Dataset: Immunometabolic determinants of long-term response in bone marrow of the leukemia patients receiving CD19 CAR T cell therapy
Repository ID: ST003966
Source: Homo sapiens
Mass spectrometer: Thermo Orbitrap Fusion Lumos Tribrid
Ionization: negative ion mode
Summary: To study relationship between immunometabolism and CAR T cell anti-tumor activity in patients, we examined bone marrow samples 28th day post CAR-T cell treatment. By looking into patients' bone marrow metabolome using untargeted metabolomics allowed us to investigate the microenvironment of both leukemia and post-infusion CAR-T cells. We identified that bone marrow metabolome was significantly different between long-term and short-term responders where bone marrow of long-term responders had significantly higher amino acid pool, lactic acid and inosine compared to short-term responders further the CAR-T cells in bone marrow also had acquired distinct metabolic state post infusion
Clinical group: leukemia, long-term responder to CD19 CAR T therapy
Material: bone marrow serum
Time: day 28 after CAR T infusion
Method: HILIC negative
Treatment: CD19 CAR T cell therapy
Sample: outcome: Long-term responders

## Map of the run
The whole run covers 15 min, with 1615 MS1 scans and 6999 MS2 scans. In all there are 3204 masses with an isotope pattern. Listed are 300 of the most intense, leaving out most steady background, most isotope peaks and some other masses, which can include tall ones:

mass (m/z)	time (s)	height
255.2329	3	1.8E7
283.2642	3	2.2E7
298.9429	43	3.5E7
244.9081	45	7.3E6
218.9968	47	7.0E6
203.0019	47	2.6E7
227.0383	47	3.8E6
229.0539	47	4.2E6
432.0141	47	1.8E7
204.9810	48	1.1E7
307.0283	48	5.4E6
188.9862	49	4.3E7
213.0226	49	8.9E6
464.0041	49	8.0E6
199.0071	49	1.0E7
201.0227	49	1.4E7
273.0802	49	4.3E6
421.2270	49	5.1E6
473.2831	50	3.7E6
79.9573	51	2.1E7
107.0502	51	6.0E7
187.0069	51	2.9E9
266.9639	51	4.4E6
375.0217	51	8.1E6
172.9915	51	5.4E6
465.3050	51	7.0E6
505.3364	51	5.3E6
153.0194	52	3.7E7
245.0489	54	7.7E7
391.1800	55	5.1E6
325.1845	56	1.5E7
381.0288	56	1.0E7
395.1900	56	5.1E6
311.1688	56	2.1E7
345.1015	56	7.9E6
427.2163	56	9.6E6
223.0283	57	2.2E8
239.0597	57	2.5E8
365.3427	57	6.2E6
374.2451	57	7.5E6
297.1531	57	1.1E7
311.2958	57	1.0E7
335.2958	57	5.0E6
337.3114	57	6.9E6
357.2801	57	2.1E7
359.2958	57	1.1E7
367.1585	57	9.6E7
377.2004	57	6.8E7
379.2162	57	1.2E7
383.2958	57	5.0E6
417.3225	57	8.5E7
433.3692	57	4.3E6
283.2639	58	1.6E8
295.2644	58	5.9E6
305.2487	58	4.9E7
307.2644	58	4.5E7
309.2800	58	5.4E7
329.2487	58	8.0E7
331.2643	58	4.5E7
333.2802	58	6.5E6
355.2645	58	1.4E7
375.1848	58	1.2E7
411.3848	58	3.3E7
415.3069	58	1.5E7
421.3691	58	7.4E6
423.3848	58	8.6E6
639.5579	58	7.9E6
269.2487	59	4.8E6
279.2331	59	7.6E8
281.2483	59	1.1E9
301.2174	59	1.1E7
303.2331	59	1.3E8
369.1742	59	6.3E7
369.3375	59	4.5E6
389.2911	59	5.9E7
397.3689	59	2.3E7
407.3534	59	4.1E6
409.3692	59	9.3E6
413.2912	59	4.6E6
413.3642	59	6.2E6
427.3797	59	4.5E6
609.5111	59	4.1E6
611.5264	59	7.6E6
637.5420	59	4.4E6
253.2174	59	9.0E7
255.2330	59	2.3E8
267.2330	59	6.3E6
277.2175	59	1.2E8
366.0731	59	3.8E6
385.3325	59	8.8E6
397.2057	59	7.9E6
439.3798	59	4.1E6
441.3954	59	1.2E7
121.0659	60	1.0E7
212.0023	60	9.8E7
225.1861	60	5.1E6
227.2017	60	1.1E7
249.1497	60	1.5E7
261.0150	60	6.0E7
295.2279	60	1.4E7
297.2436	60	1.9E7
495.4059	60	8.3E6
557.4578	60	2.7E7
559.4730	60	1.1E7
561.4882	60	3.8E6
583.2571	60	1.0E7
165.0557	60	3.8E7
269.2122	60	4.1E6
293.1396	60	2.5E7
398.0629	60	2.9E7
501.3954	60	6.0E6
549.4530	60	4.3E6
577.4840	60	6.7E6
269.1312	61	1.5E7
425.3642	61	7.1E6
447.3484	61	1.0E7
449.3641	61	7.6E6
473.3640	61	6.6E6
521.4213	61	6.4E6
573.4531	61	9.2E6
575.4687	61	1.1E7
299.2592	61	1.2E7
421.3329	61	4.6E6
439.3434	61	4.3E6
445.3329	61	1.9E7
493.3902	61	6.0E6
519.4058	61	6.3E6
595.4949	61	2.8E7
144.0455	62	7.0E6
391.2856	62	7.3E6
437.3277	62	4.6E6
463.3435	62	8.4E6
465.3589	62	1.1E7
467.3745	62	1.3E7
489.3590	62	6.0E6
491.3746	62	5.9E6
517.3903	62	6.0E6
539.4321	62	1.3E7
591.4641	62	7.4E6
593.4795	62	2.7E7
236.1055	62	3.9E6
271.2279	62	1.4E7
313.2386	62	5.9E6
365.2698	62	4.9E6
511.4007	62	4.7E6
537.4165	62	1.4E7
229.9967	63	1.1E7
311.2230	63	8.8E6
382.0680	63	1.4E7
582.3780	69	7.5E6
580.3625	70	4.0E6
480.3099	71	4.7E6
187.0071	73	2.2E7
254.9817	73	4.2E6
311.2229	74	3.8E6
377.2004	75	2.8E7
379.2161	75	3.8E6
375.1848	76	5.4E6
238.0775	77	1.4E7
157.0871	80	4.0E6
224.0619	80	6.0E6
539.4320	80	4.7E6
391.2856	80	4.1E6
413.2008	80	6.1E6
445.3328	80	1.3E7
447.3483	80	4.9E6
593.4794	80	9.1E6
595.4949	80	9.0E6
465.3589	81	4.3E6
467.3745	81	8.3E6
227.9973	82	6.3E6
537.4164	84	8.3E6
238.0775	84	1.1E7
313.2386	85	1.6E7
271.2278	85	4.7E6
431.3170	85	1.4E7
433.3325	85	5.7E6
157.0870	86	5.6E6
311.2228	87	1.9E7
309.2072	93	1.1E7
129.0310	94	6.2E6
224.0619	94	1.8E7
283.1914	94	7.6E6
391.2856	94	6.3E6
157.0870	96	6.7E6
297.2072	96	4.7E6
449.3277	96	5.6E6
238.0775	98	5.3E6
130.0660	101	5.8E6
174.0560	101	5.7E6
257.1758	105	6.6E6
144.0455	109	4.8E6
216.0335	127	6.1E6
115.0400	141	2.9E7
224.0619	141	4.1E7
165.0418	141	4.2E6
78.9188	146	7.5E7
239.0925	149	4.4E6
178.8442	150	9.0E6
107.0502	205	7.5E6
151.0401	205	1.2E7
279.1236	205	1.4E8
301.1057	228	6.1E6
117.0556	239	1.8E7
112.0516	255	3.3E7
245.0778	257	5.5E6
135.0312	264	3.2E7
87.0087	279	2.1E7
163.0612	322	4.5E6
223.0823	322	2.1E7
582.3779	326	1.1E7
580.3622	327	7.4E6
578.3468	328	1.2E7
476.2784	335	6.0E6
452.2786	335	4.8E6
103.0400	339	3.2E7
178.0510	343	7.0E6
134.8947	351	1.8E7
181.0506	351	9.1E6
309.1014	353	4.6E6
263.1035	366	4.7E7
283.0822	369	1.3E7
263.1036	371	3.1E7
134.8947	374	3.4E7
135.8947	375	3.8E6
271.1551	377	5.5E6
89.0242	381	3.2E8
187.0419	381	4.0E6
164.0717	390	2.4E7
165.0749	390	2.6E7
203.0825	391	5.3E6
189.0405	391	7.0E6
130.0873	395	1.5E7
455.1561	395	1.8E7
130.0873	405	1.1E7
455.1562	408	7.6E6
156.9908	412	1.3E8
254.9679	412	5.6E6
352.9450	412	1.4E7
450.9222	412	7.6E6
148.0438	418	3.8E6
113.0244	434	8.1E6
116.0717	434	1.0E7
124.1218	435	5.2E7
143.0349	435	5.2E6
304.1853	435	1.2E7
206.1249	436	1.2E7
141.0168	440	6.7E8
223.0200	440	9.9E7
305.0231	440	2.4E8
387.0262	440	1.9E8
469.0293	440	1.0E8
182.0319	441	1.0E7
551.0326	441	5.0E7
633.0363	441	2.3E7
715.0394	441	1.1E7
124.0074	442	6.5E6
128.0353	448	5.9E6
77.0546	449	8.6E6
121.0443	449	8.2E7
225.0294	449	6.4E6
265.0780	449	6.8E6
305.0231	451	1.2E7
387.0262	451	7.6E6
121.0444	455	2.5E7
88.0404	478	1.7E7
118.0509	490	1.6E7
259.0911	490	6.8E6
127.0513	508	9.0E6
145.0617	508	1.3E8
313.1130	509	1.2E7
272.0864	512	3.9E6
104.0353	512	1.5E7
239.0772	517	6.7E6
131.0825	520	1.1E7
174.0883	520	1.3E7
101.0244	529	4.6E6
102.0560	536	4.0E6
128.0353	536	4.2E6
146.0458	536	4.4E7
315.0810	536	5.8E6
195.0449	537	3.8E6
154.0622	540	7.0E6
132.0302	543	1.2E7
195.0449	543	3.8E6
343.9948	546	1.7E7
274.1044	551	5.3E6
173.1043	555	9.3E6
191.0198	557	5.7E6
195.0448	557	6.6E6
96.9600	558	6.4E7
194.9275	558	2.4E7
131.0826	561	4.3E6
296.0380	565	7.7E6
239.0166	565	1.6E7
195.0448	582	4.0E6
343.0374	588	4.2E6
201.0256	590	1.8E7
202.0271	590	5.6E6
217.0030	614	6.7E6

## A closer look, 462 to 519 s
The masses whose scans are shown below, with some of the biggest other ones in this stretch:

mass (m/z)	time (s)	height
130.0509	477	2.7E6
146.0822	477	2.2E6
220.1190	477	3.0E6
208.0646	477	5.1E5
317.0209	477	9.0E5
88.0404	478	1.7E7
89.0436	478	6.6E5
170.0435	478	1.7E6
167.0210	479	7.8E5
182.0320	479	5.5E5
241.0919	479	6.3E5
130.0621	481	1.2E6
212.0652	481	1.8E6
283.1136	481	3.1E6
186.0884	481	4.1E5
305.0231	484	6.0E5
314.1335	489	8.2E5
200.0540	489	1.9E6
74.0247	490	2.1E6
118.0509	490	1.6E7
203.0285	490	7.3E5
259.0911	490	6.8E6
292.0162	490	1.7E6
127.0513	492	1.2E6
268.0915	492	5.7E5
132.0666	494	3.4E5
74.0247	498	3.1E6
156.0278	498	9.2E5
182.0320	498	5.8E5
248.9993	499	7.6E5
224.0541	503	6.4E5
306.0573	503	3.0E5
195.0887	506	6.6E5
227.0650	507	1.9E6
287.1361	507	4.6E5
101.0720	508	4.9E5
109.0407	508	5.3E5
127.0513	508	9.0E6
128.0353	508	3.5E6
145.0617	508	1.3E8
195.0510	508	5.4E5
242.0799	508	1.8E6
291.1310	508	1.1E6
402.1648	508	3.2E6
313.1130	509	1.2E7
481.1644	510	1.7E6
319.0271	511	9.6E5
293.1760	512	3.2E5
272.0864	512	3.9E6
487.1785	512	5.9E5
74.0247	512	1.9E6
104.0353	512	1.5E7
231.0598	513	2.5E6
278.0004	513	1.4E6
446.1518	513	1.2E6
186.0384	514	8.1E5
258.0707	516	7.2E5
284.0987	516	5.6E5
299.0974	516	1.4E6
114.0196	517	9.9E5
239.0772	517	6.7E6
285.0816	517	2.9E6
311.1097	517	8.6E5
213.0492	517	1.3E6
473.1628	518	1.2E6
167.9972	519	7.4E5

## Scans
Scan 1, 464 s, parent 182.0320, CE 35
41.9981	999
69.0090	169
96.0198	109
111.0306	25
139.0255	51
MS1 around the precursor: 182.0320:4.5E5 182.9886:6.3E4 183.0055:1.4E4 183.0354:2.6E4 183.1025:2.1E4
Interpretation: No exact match. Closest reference: 3-methyluric acid, Cn1c(=O)[nH]c(=O)c2[nH]c(=O)[nH]c21 ([M-H]- 181.0367), shifted by +0.9952 (+N -CH). Likely C5H5N5O3, observed as [M-H]-. The link is tentative.
Annotated peaks:
m/z 41.9981 CNO-
m/z 96.0198 C3H2N3O- (C2H2N2O2 lost)
m/z 139.0255 C4H3N4O2- (HNCO lost)

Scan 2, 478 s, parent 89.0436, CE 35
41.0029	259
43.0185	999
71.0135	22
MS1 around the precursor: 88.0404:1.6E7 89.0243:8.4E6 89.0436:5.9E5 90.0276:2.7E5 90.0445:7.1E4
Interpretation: Best ion formula, uncertain: C3H6NO2-. What was isolated is the M+1 isotope of that ion. Confidence 0.62. The spectrum may be mixed.

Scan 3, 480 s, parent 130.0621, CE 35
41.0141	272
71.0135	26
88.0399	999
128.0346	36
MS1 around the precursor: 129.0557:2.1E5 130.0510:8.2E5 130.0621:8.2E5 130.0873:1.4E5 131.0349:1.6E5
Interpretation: The ion is C4H8N3O2-. Confidence 1.00. Likely class: Carboxylic acids and derivatives.
Annotated peaks:
m/z 88.0399 C3H6NO2- (CH2N2 lost)

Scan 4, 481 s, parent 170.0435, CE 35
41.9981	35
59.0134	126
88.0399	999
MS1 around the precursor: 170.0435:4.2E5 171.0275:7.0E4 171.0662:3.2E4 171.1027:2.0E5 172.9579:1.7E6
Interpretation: Low-mass fragments fit 88.0399 C3H6NO2-, 59.0134 C2H3O2-. No confident formula. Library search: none.

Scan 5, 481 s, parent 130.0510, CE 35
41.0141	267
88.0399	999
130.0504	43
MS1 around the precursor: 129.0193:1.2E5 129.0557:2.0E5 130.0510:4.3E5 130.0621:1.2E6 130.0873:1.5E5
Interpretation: The ion is C5H8NO3-. Confidence 0.97.
Annotated peaks:
m/z 88.0399 C3H6NO2- (C2H2O lost)
m/z 130.0504 C5H8NO3- (precursor)

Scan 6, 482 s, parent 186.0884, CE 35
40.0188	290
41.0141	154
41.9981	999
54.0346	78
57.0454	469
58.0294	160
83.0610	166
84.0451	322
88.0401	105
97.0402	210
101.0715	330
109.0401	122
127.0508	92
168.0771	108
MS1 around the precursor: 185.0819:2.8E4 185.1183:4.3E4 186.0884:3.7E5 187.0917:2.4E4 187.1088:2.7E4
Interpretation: C7H12N3O3-; most likely C7H13N3O3 as [M-H]-. No structure assigned. Confidence 0.99. Likely class: Carboxylic acids and derivatives.
Annotated peaks:
m/z 40.0188 C2H2N-
m/z 41.9981 CNO-
m/z 54.0346 C3H4N-
m/z 57.0454 C2H5N2-
m/z 58.0294 C2H4NO-
m/z 83.0610 C4H7N2-
m/z 84.0451 C4H6NO-
m/z 88.0401 C3H6NO2- (C4H6N2O lost)
m/z 97.0402 C4H5N2O- (C3H7NO2 lost)
m/z 101.0715 C4H9N2O- (C3H3NO2 lost)
m/z 109.0401 C5H5N2O- (C2H7NO2 lost)
m/z 127.0508 C5H7N2O2- (C2H5NO lost)
m/z 168.0771 C7H10N3O2- (H2O lost)
Structure candidates for C7H13N3O3 [M-H]-, most likely first:
5-amino-2-(1-aminoethylideneamino)-5-oxopentanoic acid, CC(N)=NC(CCC(N)=O)C(=O)O 8%
CC(=N)NC(=O)CCC(N)C(=O)O (in silico) 6%
CC(N)=NCC(=O)NC(C)C(=O)O (in silico) 3%
not listed 83%

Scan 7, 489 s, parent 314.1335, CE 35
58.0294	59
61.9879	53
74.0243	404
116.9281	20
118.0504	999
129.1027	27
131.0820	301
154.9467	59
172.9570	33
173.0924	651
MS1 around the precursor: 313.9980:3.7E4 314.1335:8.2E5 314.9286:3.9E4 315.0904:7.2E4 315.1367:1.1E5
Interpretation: Low-mass fragments fit 173.0924 C7H13N2O3-, 131.0820 C5H11N2O2-, 118.0504 C4H8NO3-, 74.0243 C2H4NO2-, 58.0294 C2H4NO-. No confident formula. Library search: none.

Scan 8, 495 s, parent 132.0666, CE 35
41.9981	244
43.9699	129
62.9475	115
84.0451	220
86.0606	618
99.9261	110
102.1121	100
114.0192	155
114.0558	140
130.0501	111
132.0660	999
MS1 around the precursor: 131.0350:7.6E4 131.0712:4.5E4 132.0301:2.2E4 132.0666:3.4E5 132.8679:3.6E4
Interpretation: The ion is C5H10NO3-. Confidence 1.00.
Annotated peaks:
m/z 41.9981 CNO- (C4H10O2 lost)
m/z 84.0451 C4H6NO- (CH4O2 lost)
m/z 86.0606 C4H8NO- (CH2O2 lost)
m/z 114.0558 C5H8NO2- (H2O lost)
m/z 132.0660 C5H10NO3- (precursor)

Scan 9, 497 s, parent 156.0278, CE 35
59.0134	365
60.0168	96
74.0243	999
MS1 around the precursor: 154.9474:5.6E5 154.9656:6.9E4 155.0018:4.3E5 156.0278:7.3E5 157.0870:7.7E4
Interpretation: The ion is C4H7NNaO4-. This ion alone may not settle the call. Confidence 0.90.
Annotated peaks:
m/z 59.0134 C2H3O2- (C2H4NNaO2 lost)
m/z 74.0243 C2H4NO2- (C2H3NaO2 lost)

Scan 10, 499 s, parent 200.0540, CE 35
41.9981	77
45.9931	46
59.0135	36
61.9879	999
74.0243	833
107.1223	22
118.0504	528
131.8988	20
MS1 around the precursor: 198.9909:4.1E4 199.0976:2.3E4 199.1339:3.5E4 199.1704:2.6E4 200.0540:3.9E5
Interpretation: The ion is C6H11NNaO5-. This ion alone may not settle the call. Confidence 0.91.
Annotated peaks:
m/z 41.9981 CNO-
m/z 74.0243 C2H4NO2-
m/z 118.0504 C4H8NO3- (C2H3NaO2 lost)

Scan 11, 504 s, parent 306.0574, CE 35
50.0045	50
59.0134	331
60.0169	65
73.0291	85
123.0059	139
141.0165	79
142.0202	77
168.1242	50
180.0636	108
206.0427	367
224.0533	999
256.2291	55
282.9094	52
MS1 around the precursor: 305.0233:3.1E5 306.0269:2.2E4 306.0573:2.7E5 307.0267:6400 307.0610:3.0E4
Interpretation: Low-mass fragments fit 73.0291 C3H5O2-, 59.0134 C2H3O2-. Formula candidates: C9H12N3O9- 0.17. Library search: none.

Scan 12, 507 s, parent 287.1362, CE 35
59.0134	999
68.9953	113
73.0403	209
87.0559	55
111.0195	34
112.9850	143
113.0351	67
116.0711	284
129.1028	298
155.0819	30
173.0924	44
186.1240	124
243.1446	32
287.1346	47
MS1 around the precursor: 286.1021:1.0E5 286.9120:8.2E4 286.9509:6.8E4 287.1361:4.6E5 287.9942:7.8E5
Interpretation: C11H19N4O5-; most likely C11H20N4O5 as [M-H]-. No structure assigned. Confidence 0.81.
Annotated peaks:
m/z 59.0134 C2H3O2-
m/z 73.0403 C2H5N2O-
m/z 87.0559 C3H7N2O-
m/z 113.0351 C4H5N2O2-
m/z 116.0711 C5H10NO2-
m/z 129.1028 C6H13N2O-
m/z 173.0924 C7H13N2O3-
m/z 186.1240 C8H16N3O2-
m/z 287.1346 C11H19N4O5- (precursor)
Structure candidates for C11H20N4O5 [M-H]-, most likely first:
CC(C)C(NC(=O)CNC(=O)CNC(=O)CN)C(=O)O (in silico) 11%
CCCC(NC(=O)CNC(=O)CNC(=O)CN)C(=O)O (in silico) 6%
not listed 83%

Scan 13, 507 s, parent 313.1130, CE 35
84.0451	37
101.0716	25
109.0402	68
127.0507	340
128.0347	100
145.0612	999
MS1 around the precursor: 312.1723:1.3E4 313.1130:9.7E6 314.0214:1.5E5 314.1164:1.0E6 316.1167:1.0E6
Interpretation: The ion is C10H18N4NaO6-. This ion alone may not settle the call. Confidence 0.98.
Annotated peaks:
m/z 109.0402 C5H5N2O-
m/z 127.0507 C5H7N2O2-
m/z 128.0347 C5H6NO3-
m/z 145.0612 C5H9N2O3-

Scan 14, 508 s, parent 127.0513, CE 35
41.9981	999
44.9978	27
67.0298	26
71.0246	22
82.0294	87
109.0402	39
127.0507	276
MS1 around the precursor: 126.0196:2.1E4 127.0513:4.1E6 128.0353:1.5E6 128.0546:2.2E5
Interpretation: Appears at about the same time as scan 13, which has this ion among its fragments, so it may be a piece formed before the scan. Without that clue: The ion is C5H7N2O2-. Confidence 0.99.
Annotated peaks:
m/z 41.9981 CNO- (C4H7NO lost)
m/z 82.0294 C4H4NO- (CH3NO lost)
m/z 127.0507 C5H7N2O2- (precursor)

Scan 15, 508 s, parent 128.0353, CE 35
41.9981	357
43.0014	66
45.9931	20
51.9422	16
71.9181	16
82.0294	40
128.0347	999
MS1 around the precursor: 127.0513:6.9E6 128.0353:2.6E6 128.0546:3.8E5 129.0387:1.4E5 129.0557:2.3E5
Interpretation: Elutes with scan 13, whose fragments include this mass, so it may be a piece broken off in the ion source. Going by this scan only: The ion is C5H6NO3-. Confidence 1.00. Likely class: Carboxylic acids and derivatives.
Annotated peaks:
m/z 41.9981 CNO- (C4H6O2 lost)
m/z 82.0294 C4H4NO- (CH2O2 lost)
m/z 128.0347 C5H6NO3- (precursor)

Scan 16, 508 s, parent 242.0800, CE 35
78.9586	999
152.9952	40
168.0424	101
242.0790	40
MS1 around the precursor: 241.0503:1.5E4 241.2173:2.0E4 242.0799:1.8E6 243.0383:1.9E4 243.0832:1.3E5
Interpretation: The ion is C7H17NO6P-. Confidence 1.00. Likely class: Organic phosphoric acids and derivatives.
Annotated peaks:
m/z 78.9586 O3P-
m/z 168.0424 C4H11NO4P- (C3H6O2 lost)
m/z 242.0790 C7H17NO6P- (precursor)

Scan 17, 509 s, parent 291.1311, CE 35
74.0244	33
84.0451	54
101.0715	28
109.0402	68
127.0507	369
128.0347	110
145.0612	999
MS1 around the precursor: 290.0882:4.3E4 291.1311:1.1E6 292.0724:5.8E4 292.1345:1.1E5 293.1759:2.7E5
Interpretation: The ion is C10H19N4O6-. Confidence 1.00. Likely class: Carboxylic acids and derivatives.
Annotated peaks:
m/z 84.0451 C4H6NO-
m/z 109.0402 C5H5N2O-
m/z 127.0507 C5H7N2O2-
m/z 128.0347 C5H6NO3-
m/z 145.0612 C5H9N2O3-

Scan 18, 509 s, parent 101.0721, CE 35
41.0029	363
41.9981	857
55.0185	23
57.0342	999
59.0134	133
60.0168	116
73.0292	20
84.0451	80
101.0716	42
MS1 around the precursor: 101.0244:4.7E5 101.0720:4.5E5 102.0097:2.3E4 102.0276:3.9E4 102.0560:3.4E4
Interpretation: C4H9N2O-; most likely C4H10N2O as [M-H]-. No structure assigned. Confidence 0.97.
Annotated peaks:
m/z 41.0029 C2HO- (C2H8N2 lost)
m/z 41.9981 CNO- (C3H9N lost)
m/z 57.0342 C3H5O- (CH4N2 lost)
m/z 84.0451 C4H6NO- (NH3 lost)
m/z 101.0716 C4H9N2O- (precursor)

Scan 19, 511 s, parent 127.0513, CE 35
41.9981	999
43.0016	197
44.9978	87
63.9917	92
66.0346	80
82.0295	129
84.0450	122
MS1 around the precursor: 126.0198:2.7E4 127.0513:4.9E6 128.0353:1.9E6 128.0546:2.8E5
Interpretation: Comes out with scan 13, whose fragments include this mass, so it may be a piece broken off in the ion source. From this scan alone: The ion is C5H7N2O2-. Confidence 1.00.
Annotated peaks:
m/z 41.9981 CNO- (C4H7NO lost)
m/z 44.9978 CHO2- (C4H6N2 lost)
m/z 66.0346 C4H4N- (CH3NO2 lost)
m/z 82.0295 C4H4NO- (CH3NO lost)
m/z 84.0450 C4H6NO- (HNCO lost)

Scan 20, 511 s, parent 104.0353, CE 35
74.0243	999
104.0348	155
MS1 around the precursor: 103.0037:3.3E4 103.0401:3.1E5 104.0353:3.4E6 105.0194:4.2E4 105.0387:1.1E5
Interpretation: C3H6NO3-; most likely C3H7NO3 as [M-H]-. No structure assigned. Confidence 0.98.
Annotated peaks:
m/z 74.0243 C2H4NO2- (CH2O lost)
m/z 104.0348 C3H6NO3- (precursor)
Structure candidates for C3H7NO3 [M-H]-, most likely first:
SERINE, NC(CO)C(=O)O 43%
2,3-dihydroxypropanamide, NC(=O)C(O)CO 5%
not listed 52%

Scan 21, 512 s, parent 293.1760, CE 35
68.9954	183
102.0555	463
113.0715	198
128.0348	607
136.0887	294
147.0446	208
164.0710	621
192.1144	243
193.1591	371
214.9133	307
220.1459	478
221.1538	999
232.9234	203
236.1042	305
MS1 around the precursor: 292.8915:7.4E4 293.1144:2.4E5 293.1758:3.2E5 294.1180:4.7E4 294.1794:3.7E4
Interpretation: C17H25O4-; most likely C17H26O4 as [M-H]-. No structure assigned. Confidence 0.94.
Annotated peaks:
m/z 136.0887 C9H12O-•
m/z 147.0446 C9H7O2-
m/z 192.1144 C12H16O2-•
m/z 193.1591 C13H21O-
m/z 220.1459 C14H20O2-•
m/z 221.1538 C14H21O2- (C3H4O2 lost)
m/z 236.1042 C13H16O4-•

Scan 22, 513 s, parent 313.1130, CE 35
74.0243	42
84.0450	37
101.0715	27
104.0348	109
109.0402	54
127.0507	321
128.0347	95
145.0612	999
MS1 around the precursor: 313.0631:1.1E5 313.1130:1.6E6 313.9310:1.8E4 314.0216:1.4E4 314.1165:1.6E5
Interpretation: The ion is C10H18N4NaO6-. This ion alone may not settle the call. Confidence 0.96.
Annotated peaks:
m/z 74.0243 C2H4NO2-
m/z 104.0348 C3H6NO3-
m/z 109.0402 C5H5N2O-
m/z 127.0507 C5H7N2O2-
m/z 128.0347 C5H6NO3-
m/z 145.0612 C5H9N2O3-

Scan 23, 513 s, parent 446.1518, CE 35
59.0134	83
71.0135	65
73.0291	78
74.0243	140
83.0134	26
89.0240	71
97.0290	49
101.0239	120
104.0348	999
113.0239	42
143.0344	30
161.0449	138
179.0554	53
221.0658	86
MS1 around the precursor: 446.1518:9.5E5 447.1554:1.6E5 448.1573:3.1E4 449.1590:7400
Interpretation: Best ion formula, uncertain: C15H28NO14-. Confidence 0.50.
Annotated peaks:
m/z 59.0134 C2H3O2-
m/z 71.0135 C3H3O2-
m/z 73.0291 C3H5O2-
m/z 74.0243 C2H4NO2-
m/z 89.0240 C3H5O3-
m/z 97.0290 C5H5O2-
m/z 101.0239 C4H5O3-
m/z 104.0348 C3H6NO3-
m/z 113.0239 C5H5O3-
m/z 161.0449 C6H9O5-
m/z 179.0554 C6H11O6-
m/z 221.0658 C8H13O7-

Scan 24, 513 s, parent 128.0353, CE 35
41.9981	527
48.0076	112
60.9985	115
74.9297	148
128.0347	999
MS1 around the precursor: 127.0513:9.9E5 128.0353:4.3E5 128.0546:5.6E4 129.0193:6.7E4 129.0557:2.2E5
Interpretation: Appears at about the same time as scan 13, which has this ion among its fragments, so it may be a piece formed before the scan. Without that clue: The ion is C5H6NO3-. Confidence 0.96.
Annotated peaks:
m/z 41.9981 CNO- (C4H6O2 lost)
m/z 128.0347 C5H6NO3- (precursor)

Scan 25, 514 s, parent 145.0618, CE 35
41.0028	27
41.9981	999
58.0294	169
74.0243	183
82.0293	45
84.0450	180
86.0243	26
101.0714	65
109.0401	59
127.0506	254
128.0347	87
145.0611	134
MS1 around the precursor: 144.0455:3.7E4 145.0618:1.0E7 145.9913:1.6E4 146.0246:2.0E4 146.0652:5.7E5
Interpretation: Neutral formula C5H10N2O3 ([M-H]-); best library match Glutamine, SMILES C(CC(=N)O)C(N)C(=O)O. Compound class: Organic acids and derivatives > Carboxylic acids and derivatives.
Annotated peaks:
m/z 41.9981 CNO-
m/z 58.0294 C2H4NO- (C3H5NO2 lost)
m/z 74.0243 C2H4NO2- glycinate
m/z 82.0293 C4H4NO- (CH5NO2 lost)
m/z 84.0450 C4H6NO- (CH3NO2 lost)
m/z 86.0243 C3H4NO2- (C2H5NO lost)
m/z 101.0714 C4H9N2O- (CO2 lost)
m/z 109.0401 C5H5N2O- (2 H2O lost)
m/z 127.0506 C5H7N2O2- (H2O lost)
m/z 128.0347 C5H6NO3- (NH3 lost)
m/z 145.0611 C5H9N2O3- (precursor)

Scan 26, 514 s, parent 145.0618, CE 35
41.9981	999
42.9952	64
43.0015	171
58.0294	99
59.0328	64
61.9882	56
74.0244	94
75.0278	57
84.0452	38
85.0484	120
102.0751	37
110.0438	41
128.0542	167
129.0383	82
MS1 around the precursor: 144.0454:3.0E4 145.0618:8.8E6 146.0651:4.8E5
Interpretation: C5H9N2O3-; most likely C5H10N2O3 as [M-H]-. No structure assigned. Confidence 0.99. Likely class: Carboxylic acids and derivatives.
Annotated peaks:
m/z 41.9981 CNO-
m/z 58.0294 C2H4NO- (C3H5NO2 lost)
m/z 74.0244 C2H4NO2- (C3H5NO lost)
Structure candidates for C5H10N2O3 [M-H]-, most likely first:
Glutamine, NC(=O)CCC(N)C(=O)O 29%
CC(=O)NCC(N)C(=O)O 4%
not listed 67%

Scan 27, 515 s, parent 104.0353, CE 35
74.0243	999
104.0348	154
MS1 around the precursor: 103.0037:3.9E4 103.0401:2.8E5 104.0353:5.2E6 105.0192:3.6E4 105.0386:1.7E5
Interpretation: [M-H]- of C3H7NO3: SERINE, NC(CO)C(=O)O. Confidence 0.91. Likely class: Carboxylic acids and derivatives.
Annotated peaks:
m/z 74.0243 C2H4NO2- glycinate
m/z 104.0348 C3H6NO3- (precursor)
Structure candidates for C3H7NO3 [M-H]-, most likely first:
SERINE, NC(CO)C(=O)O 91%
not listed 9%

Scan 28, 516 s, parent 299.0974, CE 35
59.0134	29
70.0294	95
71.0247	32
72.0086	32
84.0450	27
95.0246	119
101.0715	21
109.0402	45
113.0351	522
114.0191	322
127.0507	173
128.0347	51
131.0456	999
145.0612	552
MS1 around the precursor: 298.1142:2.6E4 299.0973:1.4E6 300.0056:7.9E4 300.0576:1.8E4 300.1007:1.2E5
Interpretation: Formula only (level 4): C13H18FN2O3P, [M-H]-.

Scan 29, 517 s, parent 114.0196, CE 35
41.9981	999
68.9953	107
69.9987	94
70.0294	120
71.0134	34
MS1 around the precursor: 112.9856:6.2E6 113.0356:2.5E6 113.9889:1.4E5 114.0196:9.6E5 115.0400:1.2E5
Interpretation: The ion is C4H4NO3-. Confidence 0.99.
Annotated peaks:
m/z 41.9981 CNO- (C3H4O2 lost)
m/z 70.0294 C3H4NO- (CO2 lost)

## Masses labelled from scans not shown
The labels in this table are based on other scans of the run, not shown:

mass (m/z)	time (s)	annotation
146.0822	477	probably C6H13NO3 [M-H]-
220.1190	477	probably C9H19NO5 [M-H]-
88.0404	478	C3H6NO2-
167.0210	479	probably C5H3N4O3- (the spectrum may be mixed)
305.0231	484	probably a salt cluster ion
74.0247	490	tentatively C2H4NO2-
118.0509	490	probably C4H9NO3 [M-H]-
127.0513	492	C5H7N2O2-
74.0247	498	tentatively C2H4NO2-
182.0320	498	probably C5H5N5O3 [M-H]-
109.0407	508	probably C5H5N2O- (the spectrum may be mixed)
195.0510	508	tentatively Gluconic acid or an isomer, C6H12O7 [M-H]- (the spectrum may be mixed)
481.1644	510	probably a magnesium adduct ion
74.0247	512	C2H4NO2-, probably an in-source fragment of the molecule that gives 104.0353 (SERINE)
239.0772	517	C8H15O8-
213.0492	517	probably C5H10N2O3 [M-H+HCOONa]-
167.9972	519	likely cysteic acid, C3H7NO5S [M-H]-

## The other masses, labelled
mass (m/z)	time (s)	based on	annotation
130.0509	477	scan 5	C5H8NO3-
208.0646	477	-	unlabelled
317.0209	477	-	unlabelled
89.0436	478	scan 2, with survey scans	probably an isotope peak of 88.0404
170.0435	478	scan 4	unlabelled
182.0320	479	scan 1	probably C5H5N5O3 [M-H]-
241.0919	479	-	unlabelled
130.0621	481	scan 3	C4H8N3O2-
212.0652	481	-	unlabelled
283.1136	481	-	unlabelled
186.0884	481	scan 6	probably C7H13N3O3 [M-H]-
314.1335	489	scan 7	unlabelled
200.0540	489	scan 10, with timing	probably [M-H+CH3COONa]- of the molecule that gives 118.0509 (C4H9NO3)
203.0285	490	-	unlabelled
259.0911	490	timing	probably [2M+Na-2H]- of the molecule that gives 118.0509 (C4H9NO3)
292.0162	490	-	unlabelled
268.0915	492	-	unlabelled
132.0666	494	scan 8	C5H10NO3-
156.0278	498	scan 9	probably C4H7NNaO4-
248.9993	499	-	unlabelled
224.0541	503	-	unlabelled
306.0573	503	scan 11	unlabelled
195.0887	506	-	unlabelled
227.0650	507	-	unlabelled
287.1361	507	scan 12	probably C11H20N4O5 [M-H]-
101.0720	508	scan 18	probably C4H10N2O [M-H]-
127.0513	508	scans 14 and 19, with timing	probably [M-H-H2O]- of the molecule that gives 145.0617 (putatively Glutamine)
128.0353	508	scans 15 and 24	C5H6NO3-
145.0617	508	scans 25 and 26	putatively Glutamine, C5H10N2O3 [M-H]-
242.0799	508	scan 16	C7H17NO6P-
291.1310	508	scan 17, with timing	probably [2M-H]- of the molecule that gives 145.0617 (putatively Glutamine)
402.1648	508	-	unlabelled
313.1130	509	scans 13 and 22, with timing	probably [2M+Na-2H]- of the molecule that gives 145.0617 (putatively Glutamine)
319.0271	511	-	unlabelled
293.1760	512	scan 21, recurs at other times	probably C17H26O4 [M-H]- (perhaps background, or a peak's tail)
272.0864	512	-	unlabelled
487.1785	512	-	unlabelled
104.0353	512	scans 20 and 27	SERINE, C3H7NO3 [M-H]-
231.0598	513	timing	probably [2M+Na-2H]- of the molecule that gives 104.0353 (SERINE)
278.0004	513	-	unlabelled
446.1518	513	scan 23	tentatively C15H28NO14-
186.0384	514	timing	probably [M-H+CH3COONa]- of the molecule that gives 104.0353 (SERINE)
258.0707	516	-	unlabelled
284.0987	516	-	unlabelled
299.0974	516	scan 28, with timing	probably C13H18FN2O3P [M-H]-, though it may just be [M+CH3COO]- of the molecule that gives 239.0772 (C8H16O8)
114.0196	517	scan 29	C4H4NO3-
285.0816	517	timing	probably [M+HCOO]- of the molecule that gives 239.0772 (C8H16O8)
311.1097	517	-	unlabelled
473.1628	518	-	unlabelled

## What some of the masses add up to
- At 490 s, 3 masses probably come from one molecule, C4H9NO3: 118.0509 [M-H]-, 200.0540 [M-H+CH3COONa]- and 259.0911 [2M+Na-2H]-.
- At 508 s, 4 masses probably come from one molecule, putatively Glutamine (C5H10N2O3): 145.0617 [M-H]-, 127.0513 [M-H-H2O]-, 291.1310 [2M-H]- and 313.1130 [2M+Na-2H]-.
- At 512 s, 4 masses probably come from one molecule, SERINE (C3H7NO3): 104.0353 [M-H]-, 186.0384 [M-H+CH3COONa]-, 231.0598 [2M+Na-2H]- and 74.0247 fragment.
- At 517 s, 2 masses probably come from one molecule, C8H16O8: 239.0772 [M-H]- and 285.0816 [M+HCOO]-.